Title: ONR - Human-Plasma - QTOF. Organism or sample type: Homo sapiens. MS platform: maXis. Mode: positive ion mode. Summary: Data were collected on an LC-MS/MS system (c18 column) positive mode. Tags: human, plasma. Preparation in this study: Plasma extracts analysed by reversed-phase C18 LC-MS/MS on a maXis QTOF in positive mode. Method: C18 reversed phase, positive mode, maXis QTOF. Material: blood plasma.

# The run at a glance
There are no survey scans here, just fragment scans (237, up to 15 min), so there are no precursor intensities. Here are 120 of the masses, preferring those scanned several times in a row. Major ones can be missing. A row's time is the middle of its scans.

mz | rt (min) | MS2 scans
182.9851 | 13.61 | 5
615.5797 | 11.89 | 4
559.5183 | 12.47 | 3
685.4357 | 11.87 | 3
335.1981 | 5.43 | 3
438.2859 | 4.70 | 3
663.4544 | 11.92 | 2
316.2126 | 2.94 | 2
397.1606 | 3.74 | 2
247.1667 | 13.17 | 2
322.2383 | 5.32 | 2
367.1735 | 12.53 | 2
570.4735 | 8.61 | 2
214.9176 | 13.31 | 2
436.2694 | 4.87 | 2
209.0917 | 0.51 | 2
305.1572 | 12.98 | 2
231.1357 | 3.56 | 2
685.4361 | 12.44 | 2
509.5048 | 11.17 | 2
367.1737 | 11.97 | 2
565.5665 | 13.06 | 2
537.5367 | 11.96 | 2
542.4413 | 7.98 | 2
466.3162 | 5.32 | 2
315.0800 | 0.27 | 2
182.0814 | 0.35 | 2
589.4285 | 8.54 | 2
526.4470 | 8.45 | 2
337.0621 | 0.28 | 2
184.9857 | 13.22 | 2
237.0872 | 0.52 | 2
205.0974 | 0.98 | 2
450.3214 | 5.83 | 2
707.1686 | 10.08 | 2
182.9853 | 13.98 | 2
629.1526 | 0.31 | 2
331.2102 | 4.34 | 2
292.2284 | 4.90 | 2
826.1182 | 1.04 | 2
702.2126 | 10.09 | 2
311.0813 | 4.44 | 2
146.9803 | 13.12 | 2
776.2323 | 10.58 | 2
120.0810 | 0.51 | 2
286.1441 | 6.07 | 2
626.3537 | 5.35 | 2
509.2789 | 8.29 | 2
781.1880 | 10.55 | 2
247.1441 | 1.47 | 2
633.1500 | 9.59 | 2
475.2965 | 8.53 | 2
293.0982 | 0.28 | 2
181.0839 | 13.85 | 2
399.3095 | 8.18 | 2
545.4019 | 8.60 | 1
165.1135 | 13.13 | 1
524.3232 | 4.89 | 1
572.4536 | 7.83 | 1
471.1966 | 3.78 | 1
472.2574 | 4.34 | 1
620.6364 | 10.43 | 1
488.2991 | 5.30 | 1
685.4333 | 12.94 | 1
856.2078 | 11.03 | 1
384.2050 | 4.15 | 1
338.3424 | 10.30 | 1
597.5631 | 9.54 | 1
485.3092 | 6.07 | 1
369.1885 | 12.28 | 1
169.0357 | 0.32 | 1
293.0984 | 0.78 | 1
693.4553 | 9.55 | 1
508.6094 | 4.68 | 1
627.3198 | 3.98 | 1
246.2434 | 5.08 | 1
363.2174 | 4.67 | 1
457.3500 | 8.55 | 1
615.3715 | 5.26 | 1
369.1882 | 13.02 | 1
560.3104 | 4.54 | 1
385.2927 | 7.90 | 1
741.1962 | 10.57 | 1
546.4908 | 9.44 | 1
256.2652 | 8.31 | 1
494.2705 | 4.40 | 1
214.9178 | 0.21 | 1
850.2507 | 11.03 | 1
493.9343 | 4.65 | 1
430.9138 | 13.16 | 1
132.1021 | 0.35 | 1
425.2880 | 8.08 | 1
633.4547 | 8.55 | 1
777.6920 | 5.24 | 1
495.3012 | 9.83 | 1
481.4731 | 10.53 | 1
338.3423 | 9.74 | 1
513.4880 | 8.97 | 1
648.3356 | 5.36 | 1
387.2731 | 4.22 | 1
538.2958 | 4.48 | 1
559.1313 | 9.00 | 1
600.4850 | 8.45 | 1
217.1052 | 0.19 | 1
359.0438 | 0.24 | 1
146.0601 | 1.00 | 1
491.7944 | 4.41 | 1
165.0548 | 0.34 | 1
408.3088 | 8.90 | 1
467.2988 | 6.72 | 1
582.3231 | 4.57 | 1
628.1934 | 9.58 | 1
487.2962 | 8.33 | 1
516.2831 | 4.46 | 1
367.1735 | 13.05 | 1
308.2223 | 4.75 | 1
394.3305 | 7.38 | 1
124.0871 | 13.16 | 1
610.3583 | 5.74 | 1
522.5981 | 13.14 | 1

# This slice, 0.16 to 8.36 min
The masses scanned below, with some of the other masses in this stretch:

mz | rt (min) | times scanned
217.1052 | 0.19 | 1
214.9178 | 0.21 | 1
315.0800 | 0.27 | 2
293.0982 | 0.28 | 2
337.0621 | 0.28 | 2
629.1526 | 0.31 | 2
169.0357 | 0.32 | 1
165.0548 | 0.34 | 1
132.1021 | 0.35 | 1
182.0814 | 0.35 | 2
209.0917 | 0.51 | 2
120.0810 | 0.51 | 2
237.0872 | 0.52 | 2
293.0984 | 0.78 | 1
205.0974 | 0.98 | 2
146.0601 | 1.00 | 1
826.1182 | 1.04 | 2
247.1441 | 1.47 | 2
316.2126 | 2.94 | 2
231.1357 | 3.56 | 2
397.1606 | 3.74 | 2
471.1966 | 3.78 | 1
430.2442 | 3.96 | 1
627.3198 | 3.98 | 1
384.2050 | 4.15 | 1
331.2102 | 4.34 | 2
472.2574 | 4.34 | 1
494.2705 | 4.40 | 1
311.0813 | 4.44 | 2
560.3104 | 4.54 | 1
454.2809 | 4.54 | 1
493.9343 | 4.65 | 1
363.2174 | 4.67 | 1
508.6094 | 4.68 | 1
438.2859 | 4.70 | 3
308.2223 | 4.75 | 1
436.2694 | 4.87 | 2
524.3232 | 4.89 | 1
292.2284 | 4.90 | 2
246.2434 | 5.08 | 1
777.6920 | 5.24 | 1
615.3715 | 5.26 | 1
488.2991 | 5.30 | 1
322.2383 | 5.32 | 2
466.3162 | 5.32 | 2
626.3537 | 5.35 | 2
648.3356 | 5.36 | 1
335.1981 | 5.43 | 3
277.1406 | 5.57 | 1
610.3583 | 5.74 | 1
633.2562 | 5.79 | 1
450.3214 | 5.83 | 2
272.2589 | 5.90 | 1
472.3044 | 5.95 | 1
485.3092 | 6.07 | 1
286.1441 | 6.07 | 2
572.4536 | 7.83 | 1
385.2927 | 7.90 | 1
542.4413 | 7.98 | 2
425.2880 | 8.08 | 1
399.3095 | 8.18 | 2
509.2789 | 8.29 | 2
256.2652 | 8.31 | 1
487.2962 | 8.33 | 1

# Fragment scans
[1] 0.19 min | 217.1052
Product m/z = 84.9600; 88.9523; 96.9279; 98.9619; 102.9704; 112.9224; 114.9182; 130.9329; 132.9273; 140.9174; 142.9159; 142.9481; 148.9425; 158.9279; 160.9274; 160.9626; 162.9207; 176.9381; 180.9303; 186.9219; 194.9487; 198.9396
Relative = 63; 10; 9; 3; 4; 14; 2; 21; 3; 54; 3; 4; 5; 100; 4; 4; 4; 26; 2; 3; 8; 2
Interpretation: Reads as inorganic or metal-containing ion. (p = 0.80)

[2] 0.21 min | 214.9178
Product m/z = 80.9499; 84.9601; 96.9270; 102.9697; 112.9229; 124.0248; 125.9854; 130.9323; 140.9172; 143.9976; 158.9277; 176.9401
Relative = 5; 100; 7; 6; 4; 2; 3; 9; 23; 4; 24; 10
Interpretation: Reads as inorganic or metal-containing ion. (p = 0.80)

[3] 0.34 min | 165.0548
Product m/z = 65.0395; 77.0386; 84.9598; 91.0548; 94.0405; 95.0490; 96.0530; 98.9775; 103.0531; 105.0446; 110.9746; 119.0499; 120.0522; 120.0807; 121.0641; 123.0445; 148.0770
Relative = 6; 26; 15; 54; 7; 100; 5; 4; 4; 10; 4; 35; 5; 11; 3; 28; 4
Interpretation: Neutral losses: C2H2O to 123.0445, CH2O2 to 119.0499, C2H2O3 to 91.0548. Ranked ion formulas (unconfirmed): C9H9O3+, score 0.97. Assuming C9H9O3+: peaks explained: 123.0445 C7H7O2+, 119.0499 C8H7O+, 95.0490 C6H7O+, 91.0548 C7H7+, 77.0386 C6H5+, 65.0395 C5H5+. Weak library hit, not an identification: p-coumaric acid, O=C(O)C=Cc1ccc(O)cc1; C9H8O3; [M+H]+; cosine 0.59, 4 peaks.

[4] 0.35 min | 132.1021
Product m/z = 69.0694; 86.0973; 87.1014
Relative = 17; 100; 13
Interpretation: [M+H]+ of C6H13NO2; probably Isoleucine, CCC(C)C(N)C(=O)O or a near isomer. (p = 0.83). Class: Carboxylic acids and derivatives.
Annotated peaks:
- 69.0694 C5H9+ (loss of CH5NO2)
- 86.0973 C5H12N+ (loss of CH2O2)

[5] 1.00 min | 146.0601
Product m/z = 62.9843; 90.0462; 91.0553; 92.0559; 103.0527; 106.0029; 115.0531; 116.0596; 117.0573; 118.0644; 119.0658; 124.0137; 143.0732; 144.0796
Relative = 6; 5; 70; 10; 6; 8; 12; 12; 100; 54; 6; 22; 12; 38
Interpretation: Composition C9H8NO+; not identified further. (p = 0.98). Class: Indoles and derivatives. A better scan would help confirm this.
Annotated peaks:
- 91.0553 C7H7+ (loss of C2HNO)
- 117.0573 C8H7N+•
- 118.0644 C8H8N+ (loss of CO)

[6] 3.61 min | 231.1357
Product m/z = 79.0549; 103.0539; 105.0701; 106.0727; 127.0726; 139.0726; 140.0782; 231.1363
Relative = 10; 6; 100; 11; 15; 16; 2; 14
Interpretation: C11H15N6+; most likely C11H14N6 as [M+H]+. No structure assigned. (p = 0.79). Class: Benzene and substituted derivatives.
Annotated peaks:
- 79.0549 C6H7+ (loss of C5H8N6)
- 231.1363 precursor
Possible structures for C11H14N6 [M+H]+ (probability):
- 2-N-[(2-methylphenyl)methyl]-1,3,5-triazine-2,4,6-triamine, Cc1ccccc1CNc1nc(N)nc(N)n1: 50%
- 2-N-[(4-methylphenyl)methyl]-1,3,5-triazine-2,4,6-triamine, Cc1ccc(CNc2nc(N)nc(N)n2)cc1: 4%
- other: 46%

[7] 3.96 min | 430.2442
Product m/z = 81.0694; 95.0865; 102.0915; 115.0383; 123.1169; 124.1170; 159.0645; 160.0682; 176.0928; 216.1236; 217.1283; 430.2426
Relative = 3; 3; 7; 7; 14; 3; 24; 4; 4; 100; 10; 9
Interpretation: Likely COC(=O)CCC(=O)OCCN1C(C)(C)CC(OC(=O)CCC(=O)OC)CC1(C)C (C21H35NO8, [M+H]+). (p = 0.78). Class: Carboxylic acids and derivatives.
Annotated peaks:
- 102.0915 C5H12NO+
- 115.0383 C5H7O3+
- 123.1169 C9H15+
- 159.0645 C7H11O4+
- 176.0928 C7H14NO4+
- 216.1236 C10H18NO4+
- 430.2426 precursor
Possible structures for C21H35NO8 [M+H]+ (probability):
- COC(=O)CCC(=O)OCCN1C(C)(C)CC(OC(=O)CCC(=O)OC)CC1(C)C: 78%
- other: 22%

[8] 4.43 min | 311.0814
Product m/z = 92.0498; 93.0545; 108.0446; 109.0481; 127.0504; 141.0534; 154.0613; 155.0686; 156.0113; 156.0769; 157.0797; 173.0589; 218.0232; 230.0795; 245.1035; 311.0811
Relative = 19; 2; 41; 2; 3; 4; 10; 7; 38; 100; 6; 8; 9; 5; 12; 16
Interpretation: Likely Sulfadimethoxine, COc1cc(NS(=O)(=O)c2ccc(N)cc2)nc(OC)n1 (C12H14N4O4S, [M+H]+). (p = 0.79). Class: Benzene and substituted derivatives.
Annotated peaks:
- 92.0498 C6H6N+
- 108.0446 C6H6NO+
- 154.0613 C6H8N3O2+ (loss of C6H7NO2S)
- 156.0113 C6H6NO2S+ (loss of C6H9N3O2)
- 156.0769 C6H10N3O2+ (loss of C6H5NO2S)
- 218.0232 C6H8N3O4S+ (loss of C6H7N)
- 245.1035 C12H13N4O2+ (loss of H2O2S)
- 311.0811 precursor
Possible structures for C12H14N4O4S [M+H]+ (probability):
- Sulfadimethoxine, COc1cc(NS(=O)(=O)c2ccc(N)cc2)nc(OC)n1: 79%
- sulphamoprine, COc1cc(OC)nc(NS(=O)(=O)c2ccc(N)cc2)n1: 9%
- Sulfadoxine, COc1ncnc(NS(=O)(=O)c2ccc(N)cc2)c1OC: 5%
- other: 7%

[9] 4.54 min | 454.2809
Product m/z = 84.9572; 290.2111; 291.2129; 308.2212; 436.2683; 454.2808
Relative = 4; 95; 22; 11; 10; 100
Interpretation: C24H40NO7+; most likely C24H39NO7 as [M+H]+. No structure assigned. (p = 0.87).
Annotated peaks:
- 290.2111 C18H28NO2+ (loss of C6H12O5)
- 454.2808 precursor

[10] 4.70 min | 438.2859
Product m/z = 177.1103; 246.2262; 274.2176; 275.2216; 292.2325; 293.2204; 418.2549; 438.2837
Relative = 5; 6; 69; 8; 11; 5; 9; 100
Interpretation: Ion formula probably C24H40NO6+. (p = 0.57).
Annotated peaks:
- 274.2176 C18H28NO+ (loss of C6H12O5)
- 438.2837 precursor

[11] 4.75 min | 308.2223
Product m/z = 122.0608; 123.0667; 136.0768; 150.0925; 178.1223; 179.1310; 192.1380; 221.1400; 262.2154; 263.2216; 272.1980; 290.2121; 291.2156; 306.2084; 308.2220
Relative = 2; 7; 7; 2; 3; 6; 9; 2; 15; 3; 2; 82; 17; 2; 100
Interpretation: C18H30NO3+; most likely C18H29NO3 as [M+H]+. No structure assigned. A better scan would help confirm this. (p = 0.91).
Annotated peaks:
- 136.0768 C8H10NO+ (loss of C10H20O2)
- 192.1380 C12H18NO+ (loss of C6H12O2)
- 290.2121 C18H28NO2+ (loss of H2O)
- 308.2220 precursor
Possible structures for C18H29NO3 [M+H]+ (probability):
- 1-hydroxy-12-(5-hydroxy-6-methylpyridin-2-yl)dodecan-6-one, Cc1nc(CCCCCCC(=O)CCCCCO)ccc1O: 5%
- 12-(4-hydroxyanilino)dodecanoic acid, O=C(O)CCCCCCCCCCCNc1ccc(O)cc1: 3%
- O=C(O)CC1(CN2CC3(CCCCC3)CC2=O)CCCCC1: 3%
- other: 89%

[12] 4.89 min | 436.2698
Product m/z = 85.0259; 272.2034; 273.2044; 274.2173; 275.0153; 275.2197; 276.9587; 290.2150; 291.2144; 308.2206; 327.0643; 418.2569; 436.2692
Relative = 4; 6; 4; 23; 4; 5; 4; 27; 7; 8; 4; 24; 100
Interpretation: Composition C24H38NO6+; not identified further. A better scan would help confirm this.

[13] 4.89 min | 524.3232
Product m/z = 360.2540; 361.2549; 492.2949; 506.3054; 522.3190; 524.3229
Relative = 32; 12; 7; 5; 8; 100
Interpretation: C28H46NO8+; most likely C28H45NO8 as [M+H]+. No structure assigned. (p = 0.90).
Annotated peaks:
- 360.2540 C22H34NO3+ (loss of C6H12O5)
- 492.2949 C27H42NO7+ (loss of CH4O)

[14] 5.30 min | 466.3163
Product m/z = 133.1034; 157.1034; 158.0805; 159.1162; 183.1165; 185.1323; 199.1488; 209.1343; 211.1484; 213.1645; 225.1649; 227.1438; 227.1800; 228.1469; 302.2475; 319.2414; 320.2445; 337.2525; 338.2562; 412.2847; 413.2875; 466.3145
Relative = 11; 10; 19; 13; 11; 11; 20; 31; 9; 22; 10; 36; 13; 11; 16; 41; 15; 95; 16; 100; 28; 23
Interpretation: Tentative: glycocholic acid (C26H43NO6, [M+H]+), CC(CCC(O)=NCC(=O)O)C1CCC2C3C(O)CC4CC(O)CCC4(C)C3CC(O)C12C, or a close isomer. (Lipids and lipid-like molecules / Steroids and steroid derivatives).
Annotated peaks:
- 158.0805 C7H12NO3+
- 159.1162 C12H15+
- 183.1165 C14H15+
- 185.1323 C14H17+
- 199.1488 C15H19+
- 211.1484 C16H19+
- 213.1645 C16H21+
- 225.1649 C17H21+
- 227.1438 C16H19O+
- 227.1800 C17H23+
- 319.2414 C24H31+
- 337.2525 C24H33O+
- 412.2847 C26H38NO3+ (loss of 3 H2O)
- 466.3145 precursor

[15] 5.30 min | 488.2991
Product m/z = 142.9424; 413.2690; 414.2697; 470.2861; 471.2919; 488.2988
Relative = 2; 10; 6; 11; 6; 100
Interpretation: Elutes with scan 14, and together they fit one molecule, C26H43NO6, as [M+H]+ there and [M+Na]+ here. That would make the ion C26H43NNaO6+.

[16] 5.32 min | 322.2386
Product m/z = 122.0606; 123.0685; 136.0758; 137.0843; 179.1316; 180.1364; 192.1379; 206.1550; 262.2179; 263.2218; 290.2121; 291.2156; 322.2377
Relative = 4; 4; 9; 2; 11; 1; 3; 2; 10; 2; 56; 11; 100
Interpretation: [M+H]+ of C19H31NO3; a weak lead is methyl 12-(5-hydroxy-6-methyl-2-pyridinyl)dodecanoate, COC(=O)CCCCCCCCCCCc1ccc(O)c(C)n1 or something close to it. (p = 0.50).
Annotated peaks:
- 122.0606 C7H8NO+
- 136.0758 C8H10NO+ (loss of C11H22O2)
- 179.1316 C11H17NO+•
- 192.1379 C12H18NO+ (loss of C7H14O2)
- 262.2179 C17H28NO+ (loss of C2H4O2)
- 290.2121 C18H28NO2+ (loss of CH4O)
- 322.2377 precursor
Possible structures for C19H31NO3 [M+H]+ (probability):
- methyl 12-(5-hydroxy-6-methyl-2-pyridinyl)dodecanoate, COC(=O)CCCCCCCCCCCc1ccc(O)c(C)n1: 27%
- other: 73%

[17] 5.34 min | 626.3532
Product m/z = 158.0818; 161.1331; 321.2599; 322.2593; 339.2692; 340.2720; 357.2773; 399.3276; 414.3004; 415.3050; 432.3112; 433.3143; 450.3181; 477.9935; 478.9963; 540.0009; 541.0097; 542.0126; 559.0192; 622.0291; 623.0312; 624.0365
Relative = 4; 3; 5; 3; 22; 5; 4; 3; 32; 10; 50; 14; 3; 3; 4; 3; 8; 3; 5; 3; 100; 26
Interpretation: C32H52NO11+; most likely C32H51NO11 as [M+H]+. No structure assigned.

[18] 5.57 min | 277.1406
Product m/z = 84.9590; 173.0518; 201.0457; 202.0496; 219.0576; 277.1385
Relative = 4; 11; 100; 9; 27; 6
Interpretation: Ion formula probably C14H22NaO4+. Another ion of the same compound would help confirm this. Some main peaks are unassigned, so the spectrum may be mixed.

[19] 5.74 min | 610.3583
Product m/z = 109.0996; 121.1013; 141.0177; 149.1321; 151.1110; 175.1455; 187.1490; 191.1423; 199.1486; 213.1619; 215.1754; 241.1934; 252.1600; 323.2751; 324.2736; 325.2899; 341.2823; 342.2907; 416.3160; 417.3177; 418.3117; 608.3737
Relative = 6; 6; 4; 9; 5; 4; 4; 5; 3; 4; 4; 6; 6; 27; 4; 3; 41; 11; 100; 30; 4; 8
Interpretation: [M+H]+ of C32H51NO10; a weak lead is CC(CCC(=O)NCC(=O)O)C1CCC2C3CCC4CC(OC5OC(C(=O)O)C(O)C(O)C5O)CCC4(C)C3CCC12C or something close to it.

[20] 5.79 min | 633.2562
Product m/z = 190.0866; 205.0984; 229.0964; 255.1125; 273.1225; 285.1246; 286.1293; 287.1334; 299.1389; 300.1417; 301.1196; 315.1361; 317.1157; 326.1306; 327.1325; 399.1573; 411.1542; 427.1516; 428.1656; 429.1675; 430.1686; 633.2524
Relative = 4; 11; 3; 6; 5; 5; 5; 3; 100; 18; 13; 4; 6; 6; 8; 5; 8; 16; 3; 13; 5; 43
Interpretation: Ion formula probably C33H37N4O9+. (p = 0.66).
Annotated peaks:
- 190.0866 C11H12NO2+
- 205.0984 C11H13N2O2+
- 255.1125 C15H15N2O2+
- 285.1246 C16H17N2O3+
- 286.1293 C13H20NO6+
- 299.1389 C17H19N2O3+
- 301.1196 C16H17N2O4+
- 427.1516 C22H23N2O7+
- 429.1675 C22H25N2O7+
- 633.2524 precursor

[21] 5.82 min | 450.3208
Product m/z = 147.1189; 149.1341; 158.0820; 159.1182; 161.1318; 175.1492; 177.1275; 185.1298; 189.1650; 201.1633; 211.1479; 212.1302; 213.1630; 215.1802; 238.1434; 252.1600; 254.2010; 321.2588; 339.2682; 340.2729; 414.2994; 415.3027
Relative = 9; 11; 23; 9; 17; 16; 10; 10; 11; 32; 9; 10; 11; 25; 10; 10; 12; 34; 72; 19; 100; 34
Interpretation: Composition C26H44NO5+; not identified further. (p = 1.00). Class: Steroids and steroid derivatives.
Annotated peaks:
- 158.0820 C7H12NO3+
- 161.1318 C12H17+
- 175.1492 C13H19+
- 177.1275 C12H17O+
- 189.1650 C14H21+
- 201.1633 C15H21+
- 211.1479 C16H19+
- 215.1802 C16H23+
- 238.1434 C13H20NO3+
- 252.1600 C14H22NO3+ (loss of C12H22O2)
- 321.2588 C24H33+
- 339.2682 C24H35O+

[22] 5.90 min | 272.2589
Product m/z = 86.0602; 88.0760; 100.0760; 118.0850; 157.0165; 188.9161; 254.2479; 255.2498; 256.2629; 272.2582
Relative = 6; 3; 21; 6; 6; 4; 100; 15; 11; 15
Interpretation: C16H34NO2+; most likely C16H33NO2 as [M+H]+. No structure assigned. (p = 0.80).
Annotated peaks:
- 86.0602 C4H8NO+ (loss of C12H26O)
- 100.0760 C5H10NO+ (loss of C11H24O)
- 254.2479 C16H32NO+ (loss of H2O)
- 272.2582 precursor
Possible structures for C16H33NO2 [M+H]+ (probability):
- CCCCCCCCCCCCN1CCOC(O)C1 (in silico): 11%
- other: 89%

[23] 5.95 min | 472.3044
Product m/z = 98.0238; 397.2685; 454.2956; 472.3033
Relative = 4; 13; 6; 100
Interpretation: Tentatively glycodeoxycholic acid, CC(CCC(=O)NCC(=O)O)C1CCC2C3CCC4CC(O)CCC4(C)C3CC(O)C12C (C26H43NO5, [M+Na]+).

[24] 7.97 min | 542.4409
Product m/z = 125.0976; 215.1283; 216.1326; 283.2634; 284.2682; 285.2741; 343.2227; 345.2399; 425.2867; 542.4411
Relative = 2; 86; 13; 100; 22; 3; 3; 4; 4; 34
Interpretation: Ion formula probably C31H60NO6+. (p = 0.67).
Annotated peaks:
- 215.1283 C11H19O4+
- 283.2634 C18H35O2+
- 542.4411 precursor
Possible structures for C31H60NO6 [M]+ (probability):
- CCCCCCCCCCCCCCCC(=O)OCC[N+](C)(C)CCOC(=O)CCCCCCCC(=O)O (in silico): 15%
- other: 85%

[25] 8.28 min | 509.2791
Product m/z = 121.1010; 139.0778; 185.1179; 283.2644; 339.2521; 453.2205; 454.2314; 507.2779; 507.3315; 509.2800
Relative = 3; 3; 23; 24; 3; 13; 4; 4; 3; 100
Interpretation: Ion formula probably C29H43NaO4P+. Another ion of the same compound would help confirm this.

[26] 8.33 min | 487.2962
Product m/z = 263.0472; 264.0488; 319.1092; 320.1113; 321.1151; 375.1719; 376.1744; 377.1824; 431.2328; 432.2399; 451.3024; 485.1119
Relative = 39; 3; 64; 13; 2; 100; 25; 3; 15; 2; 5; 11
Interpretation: Tentatively CC(C)(C)c1cc2c(c(C(C)(C)C)c1)OP(=O)(O)Oc1c(cc(C(C)(C)C)cc1C(C)(C)C)C2 (C29H43O4P, [M+H]+). (p = 0.58). Class: Organic phosphoric acids and derivatives.
Annotated peaks:
- 263.0472 C13H12O4P+
- 319.1092 C17H20O4P+ (loss of C12H24)
- 375.1719 C21H28O4P+ (loss of C8H16)
Possible structures for C29H43O4P [M+H]+ (probability):
- CC(C)(C)c1cc2c(c(C(C)(C)C)c1)OP(=O)(O)Oc1c(cc(C(C)(C)C)cc1C(C)(C)C)C2: 58%
- other: 42%

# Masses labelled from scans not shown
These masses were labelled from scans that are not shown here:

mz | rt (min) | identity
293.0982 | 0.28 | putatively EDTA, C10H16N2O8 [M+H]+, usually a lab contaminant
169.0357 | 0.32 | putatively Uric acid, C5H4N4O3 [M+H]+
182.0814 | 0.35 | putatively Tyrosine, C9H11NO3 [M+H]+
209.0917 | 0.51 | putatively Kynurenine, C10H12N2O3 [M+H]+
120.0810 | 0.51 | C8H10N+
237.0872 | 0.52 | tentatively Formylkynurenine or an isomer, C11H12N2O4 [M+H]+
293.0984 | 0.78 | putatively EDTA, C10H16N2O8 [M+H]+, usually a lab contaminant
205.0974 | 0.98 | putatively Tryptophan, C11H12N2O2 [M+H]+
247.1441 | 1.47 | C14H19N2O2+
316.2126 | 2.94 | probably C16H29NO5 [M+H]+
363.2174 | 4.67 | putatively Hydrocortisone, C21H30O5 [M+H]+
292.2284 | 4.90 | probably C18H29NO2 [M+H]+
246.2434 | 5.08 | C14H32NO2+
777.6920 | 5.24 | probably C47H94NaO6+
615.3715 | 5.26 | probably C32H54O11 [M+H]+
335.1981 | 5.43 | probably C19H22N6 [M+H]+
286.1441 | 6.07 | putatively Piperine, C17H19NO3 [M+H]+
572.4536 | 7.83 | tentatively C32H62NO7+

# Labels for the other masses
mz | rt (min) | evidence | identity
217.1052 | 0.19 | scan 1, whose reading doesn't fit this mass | not assigned
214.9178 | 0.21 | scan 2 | probably an inorganic or metal-containing ion
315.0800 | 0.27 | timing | probably [M+Na]+ of the molecule that gives 293.0982 (putatively EDTA), usually a lab contaminant
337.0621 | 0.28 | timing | probably [M+2Na-H]+ of the molecule that gives 293.0982 (putatively EDTA), usually a lab contaminant
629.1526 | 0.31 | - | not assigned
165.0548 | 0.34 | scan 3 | not assigned
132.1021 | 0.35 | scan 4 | likely Isoleucine or an isomer, C6H13NO2 [M+H]+
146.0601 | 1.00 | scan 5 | probably C9H8NO+
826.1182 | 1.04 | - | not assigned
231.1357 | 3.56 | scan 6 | probably C11H14N6 [M+H]+
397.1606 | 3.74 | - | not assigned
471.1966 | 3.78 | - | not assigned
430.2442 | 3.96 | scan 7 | likely COC(=O)CCC(=O)OCCN1C(C)(C)CC(OC(=O)CCC(=O)OC)CC1(C)C, C21H35NO8 [M+H]+, usually a lab contaminant
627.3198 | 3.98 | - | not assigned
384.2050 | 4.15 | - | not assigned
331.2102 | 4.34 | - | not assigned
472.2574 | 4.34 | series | likely an ethoxylated polymer, one of a series with steps of C2H4O
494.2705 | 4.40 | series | likely an ethoxylated polymer, one of a series with steps of C2H4O
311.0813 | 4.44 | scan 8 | likely Sulfadimethoxine, C12H14N4O4S [M+H]+, often an added standard
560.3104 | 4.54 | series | likely an ethoxylated polymer, one of a series with steps of C2H4O
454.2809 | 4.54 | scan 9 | probably C24H39NO7 [M+H]+
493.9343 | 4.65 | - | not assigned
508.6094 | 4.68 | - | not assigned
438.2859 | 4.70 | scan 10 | tentatively C24H40NO6+
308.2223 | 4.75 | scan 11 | probably C18H29NO3 [M+H]+
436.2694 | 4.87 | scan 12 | probably C24H38NO6+
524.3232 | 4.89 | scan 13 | probably C28H45NO8 [M+H]+
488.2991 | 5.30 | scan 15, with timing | probably [M+Na]+ of the molecule that gives 466.3162 (tentatively glycocholic acid or an isomer)
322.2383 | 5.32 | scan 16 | tentatively methyl 12-(5-hydroxy-6-methyl-2-pyridinyl)dodecanoate or an isomer, C19H31NO3 [M+H]+
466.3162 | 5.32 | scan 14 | tentatively glycocholic acid or an isomer, C26H43NO6 [M+H]+
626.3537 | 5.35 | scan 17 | probably C32H51NO11 [M+H]+
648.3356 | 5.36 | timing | probably [M+Na]+ of the molecule that gives 626.3537 (C32H51NO11)
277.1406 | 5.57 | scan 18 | tentatively C14H22NaO4+ (the spectrum may be mixed)
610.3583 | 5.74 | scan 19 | tentatively CC(CCC(=O)NCC(=O)O)C1CCC2C3CCC4CC(OC5OC(C(=O)O)C(O)C(O)C5O)CCC4(C)C3CCC12C or an isomer, C32H51NO10 [M+H]+
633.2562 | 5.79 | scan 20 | tentatively C33H37N4O9+
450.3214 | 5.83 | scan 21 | C26H44NO5+
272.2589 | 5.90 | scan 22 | probably C16H33NO2 [M+H]+
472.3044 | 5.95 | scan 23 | tentatively glycodeoxycholic acid, C26H43NO5 [M+Na]+
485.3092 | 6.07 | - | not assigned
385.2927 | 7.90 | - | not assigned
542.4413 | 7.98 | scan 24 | tentatively C31H60NO6+
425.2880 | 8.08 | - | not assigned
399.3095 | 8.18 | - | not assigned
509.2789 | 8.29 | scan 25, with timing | probably [M+Na]+ of the molecule that gives 487.2962 (C29H43O4P), usually a lab contaminant
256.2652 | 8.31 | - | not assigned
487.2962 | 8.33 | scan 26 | tentatively CC(C)(C)c1cc2c(c(C(C)(C)C)c1)OP(=O)(O)Oc1c(cc(C(C)(C)C)cc1C(C)(C)C)C2, C29H43O4P [M+H]+, usually a lab contaminant

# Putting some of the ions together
- At 0.28 min, 3 masses probably come from one molecule, putatively EDTA (C10H16N2O8), usually a lab contaminant: 293.0982 [M+H]+, 315.0800 [M+Na]+ and 337.0621 [M+2Na-H]+.
- At 5.32 min, 2 masses probably come from one molecule, tentatively glycocholic acid or an isomer (C26H43NO6): 466.3162 [M+H]+ and 488.2991 [M+Na]+.
- At 5.35 min, 2 masses probably come from one molecule, C32H51NO11: 626.3537 [M+H]+ and 648.3356 [M+Na]+.
- At 8.33 min, 2 masses probably come from one molecule, tentatively CC(C)(C)c1cc2c(c(C(C)(C)C)c1)OP(=O)(O)Oc1c(cc(C(C)(C)C)cc1C(C)(C)C)C2 (C29H43O4P), usually a lab contaminant: 487.2962 [M+H]+ and 509.2789 [M+Na]+.